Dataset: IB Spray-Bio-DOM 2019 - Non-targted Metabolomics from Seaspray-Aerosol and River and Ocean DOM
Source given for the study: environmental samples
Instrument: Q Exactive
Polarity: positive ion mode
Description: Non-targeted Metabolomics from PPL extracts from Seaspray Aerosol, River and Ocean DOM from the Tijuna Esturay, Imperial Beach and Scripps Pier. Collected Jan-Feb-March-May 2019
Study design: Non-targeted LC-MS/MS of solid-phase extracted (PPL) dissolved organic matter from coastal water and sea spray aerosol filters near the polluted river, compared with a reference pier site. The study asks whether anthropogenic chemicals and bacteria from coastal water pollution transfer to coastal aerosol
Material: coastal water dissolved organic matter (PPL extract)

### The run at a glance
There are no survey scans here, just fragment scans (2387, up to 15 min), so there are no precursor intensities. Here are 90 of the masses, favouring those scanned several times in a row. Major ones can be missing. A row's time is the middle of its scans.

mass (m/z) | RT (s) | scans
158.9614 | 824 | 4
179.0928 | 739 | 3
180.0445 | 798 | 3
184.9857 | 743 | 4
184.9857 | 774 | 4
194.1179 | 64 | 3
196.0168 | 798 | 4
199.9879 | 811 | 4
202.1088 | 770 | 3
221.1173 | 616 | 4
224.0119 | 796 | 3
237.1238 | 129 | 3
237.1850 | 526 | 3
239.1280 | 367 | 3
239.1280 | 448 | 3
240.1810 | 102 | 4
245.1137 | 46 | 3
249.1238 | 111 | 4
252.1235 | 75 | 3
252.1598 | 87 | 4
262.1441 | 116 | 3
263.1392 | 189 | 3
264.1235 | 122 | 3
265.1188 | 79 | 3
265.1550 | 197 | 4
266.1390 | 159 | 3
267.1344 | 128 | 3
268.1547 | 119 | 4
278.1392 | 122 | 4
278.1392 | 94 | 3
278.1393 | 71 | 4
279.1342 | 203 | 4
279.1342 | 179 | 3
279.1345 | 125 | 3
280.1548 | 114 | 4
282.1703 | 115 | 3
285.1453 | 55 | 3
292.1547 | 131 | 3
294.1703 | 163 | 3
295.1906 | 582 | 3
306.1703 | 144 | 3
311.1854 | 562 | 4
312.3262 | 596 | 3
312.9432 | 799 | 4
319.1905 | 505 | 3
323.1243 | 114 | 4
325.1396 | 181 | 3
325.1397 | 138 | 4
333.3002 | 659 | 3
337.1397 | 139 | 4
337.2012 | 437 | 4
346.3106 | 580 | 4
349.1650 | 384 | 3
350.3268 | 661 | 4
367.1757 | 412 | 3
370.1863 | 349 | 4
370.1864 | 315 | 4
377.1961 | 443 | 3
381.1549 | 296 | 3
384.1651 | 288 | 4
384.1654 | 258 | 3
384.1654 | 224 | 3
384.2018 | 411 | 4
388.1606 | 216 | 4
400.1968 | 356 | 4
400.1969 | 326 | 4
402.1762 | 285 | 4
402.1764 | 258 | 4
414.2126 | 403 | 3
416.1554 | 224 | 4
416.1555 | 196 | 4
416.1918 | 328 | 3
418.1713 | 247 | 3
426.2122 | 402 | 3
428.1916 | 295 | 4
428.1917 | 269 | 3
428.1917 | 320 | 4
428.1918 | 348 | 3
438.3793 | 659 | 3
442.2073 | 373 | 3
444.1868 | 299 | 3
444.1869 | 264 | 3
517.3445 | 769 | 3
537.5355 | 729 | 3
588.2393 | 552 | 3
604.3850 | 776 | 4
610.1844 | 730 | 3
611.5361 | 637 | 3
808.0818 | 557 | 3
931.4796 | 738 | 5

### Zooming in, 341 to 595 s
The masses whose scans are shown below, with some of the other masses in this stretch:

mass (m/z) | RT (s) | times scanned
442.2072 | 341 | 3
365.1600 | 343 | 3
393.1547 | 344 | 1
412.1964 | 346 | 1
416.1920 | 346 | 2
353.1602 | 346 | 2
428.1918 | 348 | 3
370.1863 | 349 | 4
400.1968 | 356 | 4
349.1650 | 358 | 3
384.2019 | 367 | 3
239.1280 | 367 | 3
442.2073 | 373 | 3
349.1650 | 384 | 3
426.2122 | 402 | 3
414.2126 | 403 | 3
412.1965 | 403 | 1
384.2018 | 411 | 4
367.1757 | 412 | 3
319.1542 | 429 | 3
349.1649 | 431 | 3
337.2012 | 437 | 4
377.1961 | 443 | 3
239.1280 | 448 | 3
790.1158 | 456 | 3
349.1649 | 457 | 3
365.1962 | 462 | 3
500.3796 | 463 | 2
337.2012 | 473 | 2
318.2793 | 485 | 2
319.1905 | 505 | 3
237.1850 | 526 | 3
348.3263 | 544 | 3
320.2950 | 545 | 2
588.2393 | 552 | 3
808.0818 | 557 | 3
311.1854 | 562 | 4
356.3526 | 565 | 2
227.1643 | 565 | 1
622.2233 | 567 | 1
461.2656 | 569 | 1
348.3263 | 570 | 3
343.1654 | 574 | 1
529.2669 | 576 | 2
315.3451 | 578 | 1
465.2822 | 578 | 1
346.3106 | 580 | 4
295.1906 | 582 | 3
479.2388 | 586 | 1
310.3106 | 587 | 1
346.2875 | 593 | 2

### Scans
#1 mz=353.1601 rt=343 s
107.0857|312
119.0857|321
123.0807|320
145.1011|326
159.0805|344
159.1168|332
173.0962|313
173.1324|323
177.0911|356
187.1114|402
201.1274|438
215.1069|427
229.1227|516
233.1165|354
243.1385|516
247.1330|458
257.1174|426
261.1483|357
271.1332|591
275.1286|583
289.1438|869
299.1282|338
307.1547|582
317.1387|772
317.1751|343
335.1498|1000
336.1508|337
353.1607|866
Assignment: Ion formula C18H25O7+; adduct and structure open.
Fragment ions: 107.0857 C8H11+; 119.0857 C9H11+; 123.0807 C8H11O+; 145.1011 C11H13+; 159.0805 C11H11O+; 159.1168 C12H15+; 173.0962 C12H13O+; 173.1324 C13H17+; 177.0911 C11H13O2+; 187.1114 C13H15O+; 201.1274 C14H17O+; 215.1069 C14H15O2+; 229.1227 C15H17O2+; 233.1165 C14H17O3+; 243.1385 C16H19O2+; 247.1330 C15H19O3+; 257.1174 C16H17O3+; 261.1483 C16H21O3+ loss of C2H4O4; 271.1332 C17H19O3+; 275.1286 C16H19O4+ loss of C2H6O3; 289.1438 C17H21O4+ loss of CH2O2 + H2O; 299.1282 C18H19O4+ loss of 3 H2O; 307.1547 C17H23O5+ loss of CH2O2; 317.1387 C18H21O5+ loss of 2 H2O; 335.1498 C18H23O6+ loss of H2O; 353.1607 C18H25O7+ (precursor)

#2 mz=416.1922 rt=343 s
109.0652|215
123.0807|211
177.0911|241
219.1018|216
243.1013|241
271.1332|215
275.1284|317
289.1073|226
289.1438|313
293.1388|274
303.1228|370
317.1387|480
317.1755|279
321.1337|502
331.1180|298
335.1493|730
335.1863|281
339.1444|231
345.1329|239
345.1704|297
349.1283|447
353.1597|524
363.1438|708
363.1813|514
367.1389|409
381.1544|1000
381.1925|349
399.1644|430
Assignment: Ion C19H30NO9+, likely [M+NH4]+ of C19H26O9; structure open.
Fragment ions: 109.0652 C7H9O+; 123.0807 C8H11O+; 177.0911 C11H13O2+; 219.1018 C13H15O3+; 271.1332 C17H19O3+; 275.1284 C16H19O4+; 289.1073 C16H17O5+; 289.1438 C17H21O4+; 293.1388 C16H21O5+; 303.1228 C17H19O5+; 317.1387 C18H21O5+; 321.1337 C17H21O6+; 331.1180 C18H19O6+; 335.1493 C18H23O6+; 339.1444 C17H23O7+ loss of C2H7NO2; 345.1329 C19H21O6+; 349.1283 C18H21O7+; 353.1597 C18H25O7+ loss of CH5NO2; 363.1438 C19H23O7+ loss of 2 H2O + NH3; 367.1389 C18H23O8+; 381.1544 C19H25O8+ loss of H2O + NH3; 399.1644 C19H27O9+ loss of NH3

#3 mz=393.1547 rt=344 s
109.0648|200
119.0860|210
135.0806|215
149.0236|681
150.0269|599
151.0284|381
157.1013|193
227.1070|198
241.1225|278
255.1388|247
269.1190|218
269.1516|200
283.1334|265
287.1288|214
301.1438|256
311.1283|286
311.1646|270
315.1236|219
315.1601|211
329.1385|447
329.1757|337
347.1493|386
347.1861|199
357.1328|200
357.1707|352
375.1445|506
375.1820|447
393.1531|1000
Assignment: Ion formula C20H25O8+; adduct and structure open.
Fragment ions: 109.0648 C7H9O+; 119.0860 C9H11+; 135.0806 C9H11O+; 149.0236 C8H5O3+; 157.1013 C12H13+; 227.1070 C15H15O2+; 241.1225 C16H17O2+; 255.1388 C17H19O2+; 283.1334 C18H19O3+; 287.1288 C17H19O4+; 301.1438 C18H21O4+ loss of C2H4O4; 311.1283 C19H19O4+; 315.1236 C18H19O5+ loss of C2H6O3; 315.1601 C19H23O4+ loss of CH2O4; 329.1385 C19H21O5+ loss of CH2O2 + H2O; 347.1493 C19H23O6+ loss of CH2O2; 357.1328 C20H21O6+ loss of 2 H2O; 375.1445 C20H23O7+ loss of H2O; 393.1531 C20H25O8+ (precursor)

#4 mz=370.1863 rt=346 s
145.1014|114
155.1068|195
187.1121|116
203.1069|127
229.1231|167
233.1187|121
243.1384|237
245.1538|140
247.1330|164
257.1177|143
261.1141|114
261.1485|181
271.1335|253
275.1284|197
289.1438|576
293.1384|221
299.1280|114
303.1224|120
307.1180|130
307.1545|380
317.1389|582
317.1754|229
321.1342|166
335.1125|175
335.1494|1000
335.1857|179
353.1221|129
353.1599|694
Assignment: Ion C18H28NO7+, likely [M+NH4]+ of C18H24O7; structure open.
Fragment ions: 145.1014 C11H13+; 155.1068 C9H15O2+; 187.1121 C13H15O+; 203.1069 C13H15O2+; 229.1231 C15H17O2+; 243.1384 C16H19O2+; 245.1538 C16H21O2+; 247.1330 C15H19O3+; 257.1177 C16H17O3+; 261.1485 C16H21O3+; 271.1335 C17H19O3+; 275.1284 C16H19O4+; 289.1438 C17H21O4+; 293.1384 C16H21O5+ loss of C2H7NO2; 299.1280 C18H19O4+; 303.1224 C17H19O5+; 307.1180 C16H19O6+; 307.1545 C17H23O5+ loss of CH5NO2; 317.1389 C18H21O5+ loss of 2 H2O + NH3; 321.1342 C17H21O6+; 335.1494 C18H23O6+ loss of H2O + NH3; 353.1599 C18H25O7+ loss of NH3

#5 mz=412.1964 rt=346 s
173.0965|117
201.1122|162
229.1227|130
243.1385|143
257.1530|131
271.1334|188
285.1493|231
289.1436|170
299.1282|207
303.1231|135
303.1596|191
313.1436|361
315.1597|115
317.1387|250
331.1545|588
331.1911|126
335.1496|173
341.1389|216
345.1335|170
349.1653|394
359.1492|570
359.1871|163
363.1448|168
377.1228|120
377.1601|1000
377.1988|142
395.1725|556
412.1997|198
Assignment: Ion C20H30NO8+, likely [M+NH4]+ of C20H26O8; structure open.
Fragment ions: 173.0965 C12H13O+; 201.1122 C10H17O4+; 229.1227 C15H17O2+; 243.1385 C16H19O2+; 257.1530 C17H21O2+; 271.1334 C17H19O3+; 285.1493 C18H21O3+; 289.1436 C17H21O4+; 299.1282 C18H19O4+; 303.1231 C17H19O5+; 303.1596 C18H23O4+; 313.1436 C19H21O4+; 315.1597 C19H23O4+; 317.1387 C18H21O5+; 331.1545 C19H23O5+; 335.1496 C18H23O6+ loss of C2H7NO2; 341.1389 C20H21O5+; 345.1335 C19H21O6+; 349.1653 C19H25O6+ loss of CH5NO2; 359.1492 C20H23O6+ loss of 2 H2O + NH3; 363.1448 C19H23O7+; 377.1601 C20H25O7+ loss of H2O + NH3; 412.1997 C20H30NO8+ (precursor)

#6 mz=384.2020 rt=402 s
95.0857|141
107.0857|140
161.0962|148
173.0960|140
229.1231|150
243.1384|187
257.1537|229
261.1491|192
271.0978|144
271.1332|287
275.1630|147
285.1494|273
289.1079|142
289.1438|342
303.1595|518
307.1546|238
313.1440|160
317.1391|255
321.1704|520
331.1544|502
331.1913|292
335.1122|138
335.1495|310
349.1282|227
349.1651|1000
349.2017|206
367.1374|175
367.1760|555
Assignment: Ion C19H30NO7+, likely [M+NH4]+ of C19H26O7; structure open.
Fragment ions: 95.0857 C7H11+; 107.0857 C8H11+; 161.0962 C11H13O+; 173.0960 C12H13O+; 243.1384 C16H19O2+; 257.1537 C17H21O2+; 261.1491 C16H21O3+; 271.1332 C17H19O3+; 285.1494 C18H21O3+; 289.1079 C16H17O5+; 289.1438 C17H21O4+; 303.1595 C18H23O4+; 307.1546 C17H23O5+ loss of C2H7NO2; 313.1440 C19H21O4+; 317.1391 C18H21O5+; 321.1704 C18H25O5+ loss of CH5NO2; 331.1544 C19H23O5+ loss of 2 H2O + NH3; 335.1495 C18H23O6+; 349.1651 C19H25O6+ loss of H2O + NH3; 367.1760 C19H27O7+ loss of NH3

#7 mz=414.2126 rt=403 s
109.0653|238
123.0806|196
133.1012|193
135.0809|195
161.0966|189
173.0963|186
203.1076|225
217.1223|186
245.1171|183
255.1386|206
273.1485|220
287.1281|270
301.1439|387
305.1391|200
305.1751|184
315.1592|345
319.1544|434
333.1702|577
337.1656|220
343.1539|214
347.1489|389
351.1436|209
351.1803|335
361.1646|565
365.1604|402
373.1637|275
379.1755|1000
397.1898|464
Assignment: Ion C20H32NO8+, likely [M+NH4]+ of C20H28O8; structure open.
Fragment ions: 109.0653 C7H9O+; 123.0806 C8H11O+; 133.1012 C10H13+; 135.0809 C9H11O+; 161.0966 C11H13O+; 173.0963 C12H13O+; 203.1076 C13H15O2+; 217.1223 C14H17O2+; 255.1386 C17H19O2+; 273.1485 C17H21O3+; 287.1281 C17H19O4+; 301.1439 C18H21O4+; 305.1391 C17H21O5+; 305.1751 C18H25O4+; 315.1592 C19H23O4+; 319.1544 C18H23O5+; 333.1702 C19H25O5+; 337.1656 C18H25O6+ loss of C2H7NO2; 343.1539 C20H23O5+; 347.1489 C19H23O6+; 351.1436 C18H23O7+; 351.1803 C19H27O6+ loss of CH5NO2; 361.1646 C20H25O6+ loss of 2 H2O + NH3; 365.1604 C19H25O7+; 379.1755 C20H27O7+ loss of H2O + NH3

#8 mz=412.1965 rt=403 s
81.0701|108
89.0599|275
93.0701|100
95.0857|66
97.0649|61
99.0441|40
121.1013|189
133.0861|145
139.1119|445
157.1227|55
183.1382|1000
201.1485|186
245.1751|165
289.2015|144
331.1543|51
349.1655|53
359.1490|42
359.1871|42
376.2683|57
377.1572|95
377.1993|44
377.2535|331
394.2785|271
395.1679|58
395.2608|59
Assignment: Ion C20H30NO8+, likely [M+NH4]+ of C20H26O8; structure open.
Fragment ions: 81.0701 C6H9+; 89.0599 C4H9O2+; 93.0701 C7H9+; 95.0857 C7H11+; 97.0649 C6H9O+; 99.0441 C5H7O2+; 121.1013 C9H13+; 133.0861 C6H13O3+; 139.1119 C9H15O+; 157.1227 C9H17O2+; 183.1382 C11H19O2+; 201.1485 C11H21O3+; 245.1751 C13H25O4+; 331.1543 C19H23O5+; 349.1655 C19H25O6+ loss of CH5NO2; 359.1490 C20H23O6+ loss of 2 H2O + NH3

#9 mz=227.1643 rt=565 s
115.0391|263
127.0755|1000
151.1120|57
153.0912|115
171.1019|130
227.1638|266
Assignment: Ion formula C13H23O3+; adduct and structure open.
Fragment ions: 115.0391 C5H7O3+; 127.0755 C7H11O2+; 151.1120 C10H15O+ loss of C3H8O2; 153.0912 C9H13O2+ loss of C4H10O; 171.1019 C9H15O3+ loss of C4H8; 227.1638 C13H23O3+ (precursor)

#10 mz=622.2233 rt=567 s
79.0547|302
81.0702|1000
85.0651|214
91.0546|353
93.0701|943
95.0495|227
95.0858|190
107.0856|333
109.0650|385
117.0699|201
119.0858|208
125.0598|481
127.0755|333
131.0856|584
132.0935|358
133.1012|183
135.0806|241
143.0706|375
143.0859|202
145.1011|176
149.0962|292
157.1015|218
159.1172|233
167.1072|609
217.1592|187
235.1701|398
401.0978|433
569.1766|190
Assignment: Small ions: 167.1072 C10H15O2+, 159.1172 C12H15+, 157.1015 C12H13+, 149.0962 C10H13O+, 145.1011 C11H13+, 143.0859 C11H11+, 143.0706 C7H11O3+, 135.0806 C9H11O+, 133.1012 C10H13+, 131.0856 C10H11+, 127.0755 C7H11O2+, 125.0598 C7H9O2+, 119.0858 C9H11+, 117.0699 C9H9+, 109.0650 C7H9O+, 107.0856 C8H11+, 95.0858 C7H11+, 95.0495 C6H7O+, 93.0701 C7H9+, 91.0546 C7H7+, 85.0651 C5H9O+, 81.0702 C6H9+, 79.0547 C6H7+. Possible markers: 91.0546 (benzyl or tropylium). Tentative formulas, best first: C40H32NO6+ 0.11.

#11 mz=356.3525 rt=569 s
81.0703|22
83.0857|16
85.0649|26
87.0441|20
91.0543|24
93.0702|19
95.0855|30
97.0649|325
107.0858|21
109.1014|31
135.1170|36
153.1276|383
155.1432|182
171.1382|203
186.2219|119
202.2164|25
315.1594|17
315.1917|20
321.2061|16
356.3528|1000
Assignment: Ion formula C22H46NO2+; adduct and structure open.
Fragment ions: 81.0703 C6H9+; 83.0857 C6H11+; 85.0649 C5H9O+; 87.0441 C4H7O2+; 91.0543 C7H7+; 93.0702 C7H9+; 95.0855 C7H11+; 97.0649 C6H9O+; 107.0858 C8H11+; 109.1014 C8H13+; 135.1170 C10H15+; 153.1276 C10H17O+; 155.1432 C10H19O+; 171.1382 C10H19O2+; 186.2219 C12H28N+; 202.2164 C12H28NO+; 356.3528 C22H46NO2+ (precursor)

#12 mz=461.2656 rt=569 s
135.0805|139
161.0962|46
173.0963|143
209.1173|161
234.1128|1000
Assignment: Ion C25H37N2O6+, likely [M+NH4]+ of C25H33NO6; structure open. Class: Benzene and substituted derivatives.
Ranked candidates for C25H33NO6 [M+NH4]+: CC(C)OCC(O)COc1ccc(C(C)(C)c2ccc(OCC3CNC(=O)O3)cc2)cc1 (in silico), p=20%; not listed, p=80%
Fragment ions: 135.0805 C9H11O+; 161.0962 C11H13O+; 173.0963 C12H13O+; 209.1173 C12H17O3+; 234.1128 C13H16NO3+

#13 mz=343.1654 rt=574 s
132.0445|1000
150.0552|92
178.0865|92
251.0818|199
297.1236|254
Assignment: [M+H]+ of C19H22N2O4; a weak lead is CCOC(=O)Nc1ccccc1Cc1ccccc1NC(=O)OCC or something close to it. Class: Benzene and substituted derivatives.
Ranked candidates for C19H22N2O4 [M+H]+: CCOC(=O)Nc1ccccc1Cc1ccccc1NC(=O)OCC, p=32%; CCOC(=O)Nc1ccc(Cc2ccc(NC(=O)OCC)cc2)cc1, p=26%; CCOC(=O)Nc1ccc(Cc2ccccc2NC(=O)OCC)cc1, p=6%; not listed, p=36%
Fragment ions: 132.0445 C8H6NO+; 150.0552 C8H8NO2+; 178.0865 C10H12NO2+; 297.1236 C17H17N2O3+ loss of C2H6O

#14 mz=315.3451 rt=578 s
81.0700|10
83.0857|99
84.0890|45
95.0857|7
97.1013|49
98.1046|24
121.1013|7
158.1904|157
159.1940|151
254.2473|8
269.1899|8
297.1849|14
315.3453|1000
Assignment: Ion C20H44NO+, likely [M]+ of C20H44NO; structure open. The selected precursor is its M+1 isotope peak.

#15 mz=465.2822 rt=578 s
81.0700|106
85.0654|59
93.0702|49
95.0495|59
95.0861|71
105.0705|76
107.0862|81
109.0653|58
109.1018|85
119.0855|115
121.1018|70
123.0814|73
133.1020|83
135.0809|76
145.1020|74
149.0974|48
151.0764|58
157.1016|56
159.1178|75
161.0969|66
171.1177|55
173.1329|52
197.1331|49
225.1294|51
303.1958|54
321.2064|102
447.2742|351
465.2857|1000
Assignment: Small ions: 173.1329 C13H17+, 157.1016 C12H13+, 135.0809 C9H11O+, 121.1018 C9H13+, 119.0855 C9H11+, 109.1018 C8H13+, 109.0653 C7H9O+, 105.0705 C8H9+, 95.0861 C7H11+, 95.0495 C6H7O+, 93.0702 C7H9+, 85.0654 C5H9O+, 81.0700 C6H9+.

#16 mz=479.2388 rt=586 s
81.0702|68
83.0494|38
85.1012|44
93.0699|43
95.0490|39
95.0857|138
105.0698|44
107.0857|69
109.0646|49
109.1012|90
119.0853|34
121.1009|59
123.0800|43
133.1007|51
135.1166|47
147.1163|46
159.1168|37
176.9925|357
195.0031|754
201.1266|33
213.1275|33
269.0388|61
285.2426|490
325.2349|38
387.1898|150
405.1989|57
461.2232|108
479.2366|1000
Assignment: Ion C20H41NaO9P+, likely [M+Na]+ of C20H41O9P; structure open. Class: Glycerophospholipids.
Fragment ions: 81.0702 C6H9+; 83.0494 C5H7O+; 85.1012 C6H13+; 93.0699 C7H9+; 95.0490 C6H7O+; 95.0857 C7H11+; 105.0698 C8H9+; 107.0857 C8H11+; 109.0646 C7H9O+; 109.1012 C8H13+; 119.0853 C9H11+; 121.1009 C9H13+; 123.0800 C8H11O+; 133.1007 C10H13+; 135.1166 C10H15+; 147.1163 C11H15+; 159.1168 C12H15+; 176.9925 C3H7NaO5P+; 195.0031 C3H9NaO6P+; 201.1266 C14H17O+; 213.1275 C15H17O+; 285.2426 C17H33O3+; 325.2349 C17H34NaO4+; 387.1898 C17H33NaO6P+ loss of C3H8O3; 479.2366 C20H41NaO9P+ (precursor)

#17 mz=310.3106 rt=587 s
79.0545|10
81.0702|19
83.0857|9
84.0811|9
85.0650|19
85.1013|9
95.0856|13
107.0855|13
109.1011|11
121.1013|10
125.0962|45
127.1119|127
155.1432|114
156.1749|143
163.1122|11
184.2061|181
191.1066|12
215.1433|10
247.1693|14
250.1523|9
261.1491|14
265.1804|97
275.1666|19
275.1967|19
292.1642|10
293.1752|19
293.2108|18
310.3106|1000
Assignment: Best ion formula, uncertain: C20H40NO+.
Fragment ions: 79.0545 C6H7+; 81.0702 C6H9+; 83.0857 C6H11+; 84.0811 C5H10N+; 85.0650 C5H9O+; 85.1013 C6H13+; 95.0856 C7H11+; 107.0855 C8H11+; 109.1011 C8H13+; 121.1013 C9H13+; 125.0962 C8H13O+; 127.1119 C8H15O+; 155.1432 C10H19O+; 156.1749 C10H22N+; 184.2061 C12H26N+; 310.3106 C20H40NO+ (precursor)

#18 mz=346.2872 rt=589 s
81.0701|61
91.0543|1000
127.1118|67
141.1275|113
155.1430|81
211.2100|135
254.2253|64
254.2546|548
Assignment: Small ions: 155.1430 C10H19O+, 141.1275 C9H17O+, 127.1118 C8H15O+, 91.0543 C7H7+, 81.0701 C6H9+. Possible markers: 91.0543 (benzyl or tropylium).

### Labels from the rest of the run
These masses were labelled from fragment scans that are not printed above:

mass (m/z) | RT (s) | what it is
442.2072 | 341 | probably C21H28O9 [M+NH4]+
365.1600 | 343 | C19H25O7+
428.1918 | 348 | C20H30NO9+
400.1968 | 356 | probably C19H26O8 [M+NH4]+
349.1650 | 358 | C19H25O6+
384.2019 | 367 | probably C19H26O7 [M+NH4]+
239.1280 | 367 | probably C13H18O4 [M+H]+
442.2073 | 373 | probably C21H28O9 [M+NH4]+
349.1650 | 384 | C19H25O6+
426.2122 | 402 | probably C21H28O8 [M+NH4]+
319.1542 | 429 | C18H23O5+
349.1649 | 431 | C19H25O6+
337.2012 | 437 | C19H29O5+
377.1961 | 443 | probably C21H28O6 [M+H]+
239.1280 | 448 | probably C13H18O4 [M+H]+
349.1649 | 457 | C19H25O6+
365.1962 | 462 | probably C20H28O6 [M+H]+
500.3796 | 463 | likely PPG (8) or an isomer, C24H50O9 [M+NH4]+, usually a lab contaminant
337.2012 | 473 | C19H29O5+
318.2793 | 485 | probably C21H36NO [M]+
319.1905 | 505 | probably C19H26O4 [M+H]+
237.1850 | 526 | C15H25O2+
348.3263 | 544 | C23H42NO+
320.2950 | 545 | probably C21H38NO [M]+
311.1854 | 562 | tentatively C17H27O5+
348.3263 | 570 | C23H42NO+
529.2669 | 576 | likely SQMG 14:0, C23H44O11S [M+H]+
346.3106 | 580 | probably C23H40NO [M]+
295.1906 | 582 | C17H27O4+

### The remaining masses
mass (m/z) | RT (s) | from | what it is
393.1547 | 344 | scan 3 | C20H25O8+
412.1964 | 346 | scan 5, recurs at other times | probably C20H26O8 [M+NH4]+ (perhaps background, or a peak's tail)
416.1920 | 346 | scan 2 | probably C19H26O9 [M+NH4]+
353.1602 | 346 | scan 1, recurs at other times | C18H25O7+ (perhaps background, or a peak's tail)
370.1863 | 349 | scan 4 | probably C18H24O7 [M+NH4]+
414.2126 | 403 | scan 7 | probably C20H28O8 [M+NH4]+
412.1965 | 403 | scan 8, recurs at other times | probably C20H26O8 [M+NH4]+ (perhaps background, or a peak's tail)
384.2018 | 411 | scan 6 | probably C19H26O7 [M+NH4]+
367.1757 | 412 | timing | probably [M+H]+ of the molecule that gives 384.2018 (C19H26O7)
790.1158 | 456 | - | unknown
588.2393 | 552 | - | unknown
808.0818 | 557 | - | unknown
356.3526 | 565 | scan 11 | C22H46NO2+
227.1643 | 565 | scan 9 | C13H23O3+
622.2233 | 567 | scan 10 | unknown
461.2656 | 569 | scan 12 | probably C25H33NO6 [M+NH4]+
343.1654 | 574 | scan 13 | tentatively CCOC(=O)Nc1ccccc1Cc1ccccc1NC(=O)OCC or an isomer, C19H22N2O4 [M+H]+, usually a lab contaminant
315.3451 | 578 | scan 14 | perhaps an isotope peak of C20H44NO+
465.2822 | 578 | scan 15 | unknown
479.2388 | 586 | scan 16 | probably C20H41O9P [M+Na]+
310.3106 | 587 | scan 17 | tentatively C20H40NO+
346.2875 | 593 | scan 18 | unknown

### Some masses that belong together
- At 411 s, 2 masses probably come from one molecule, C19H26O7: 384.2018 [M+NH4]+ and 367.1757 [M+H]+.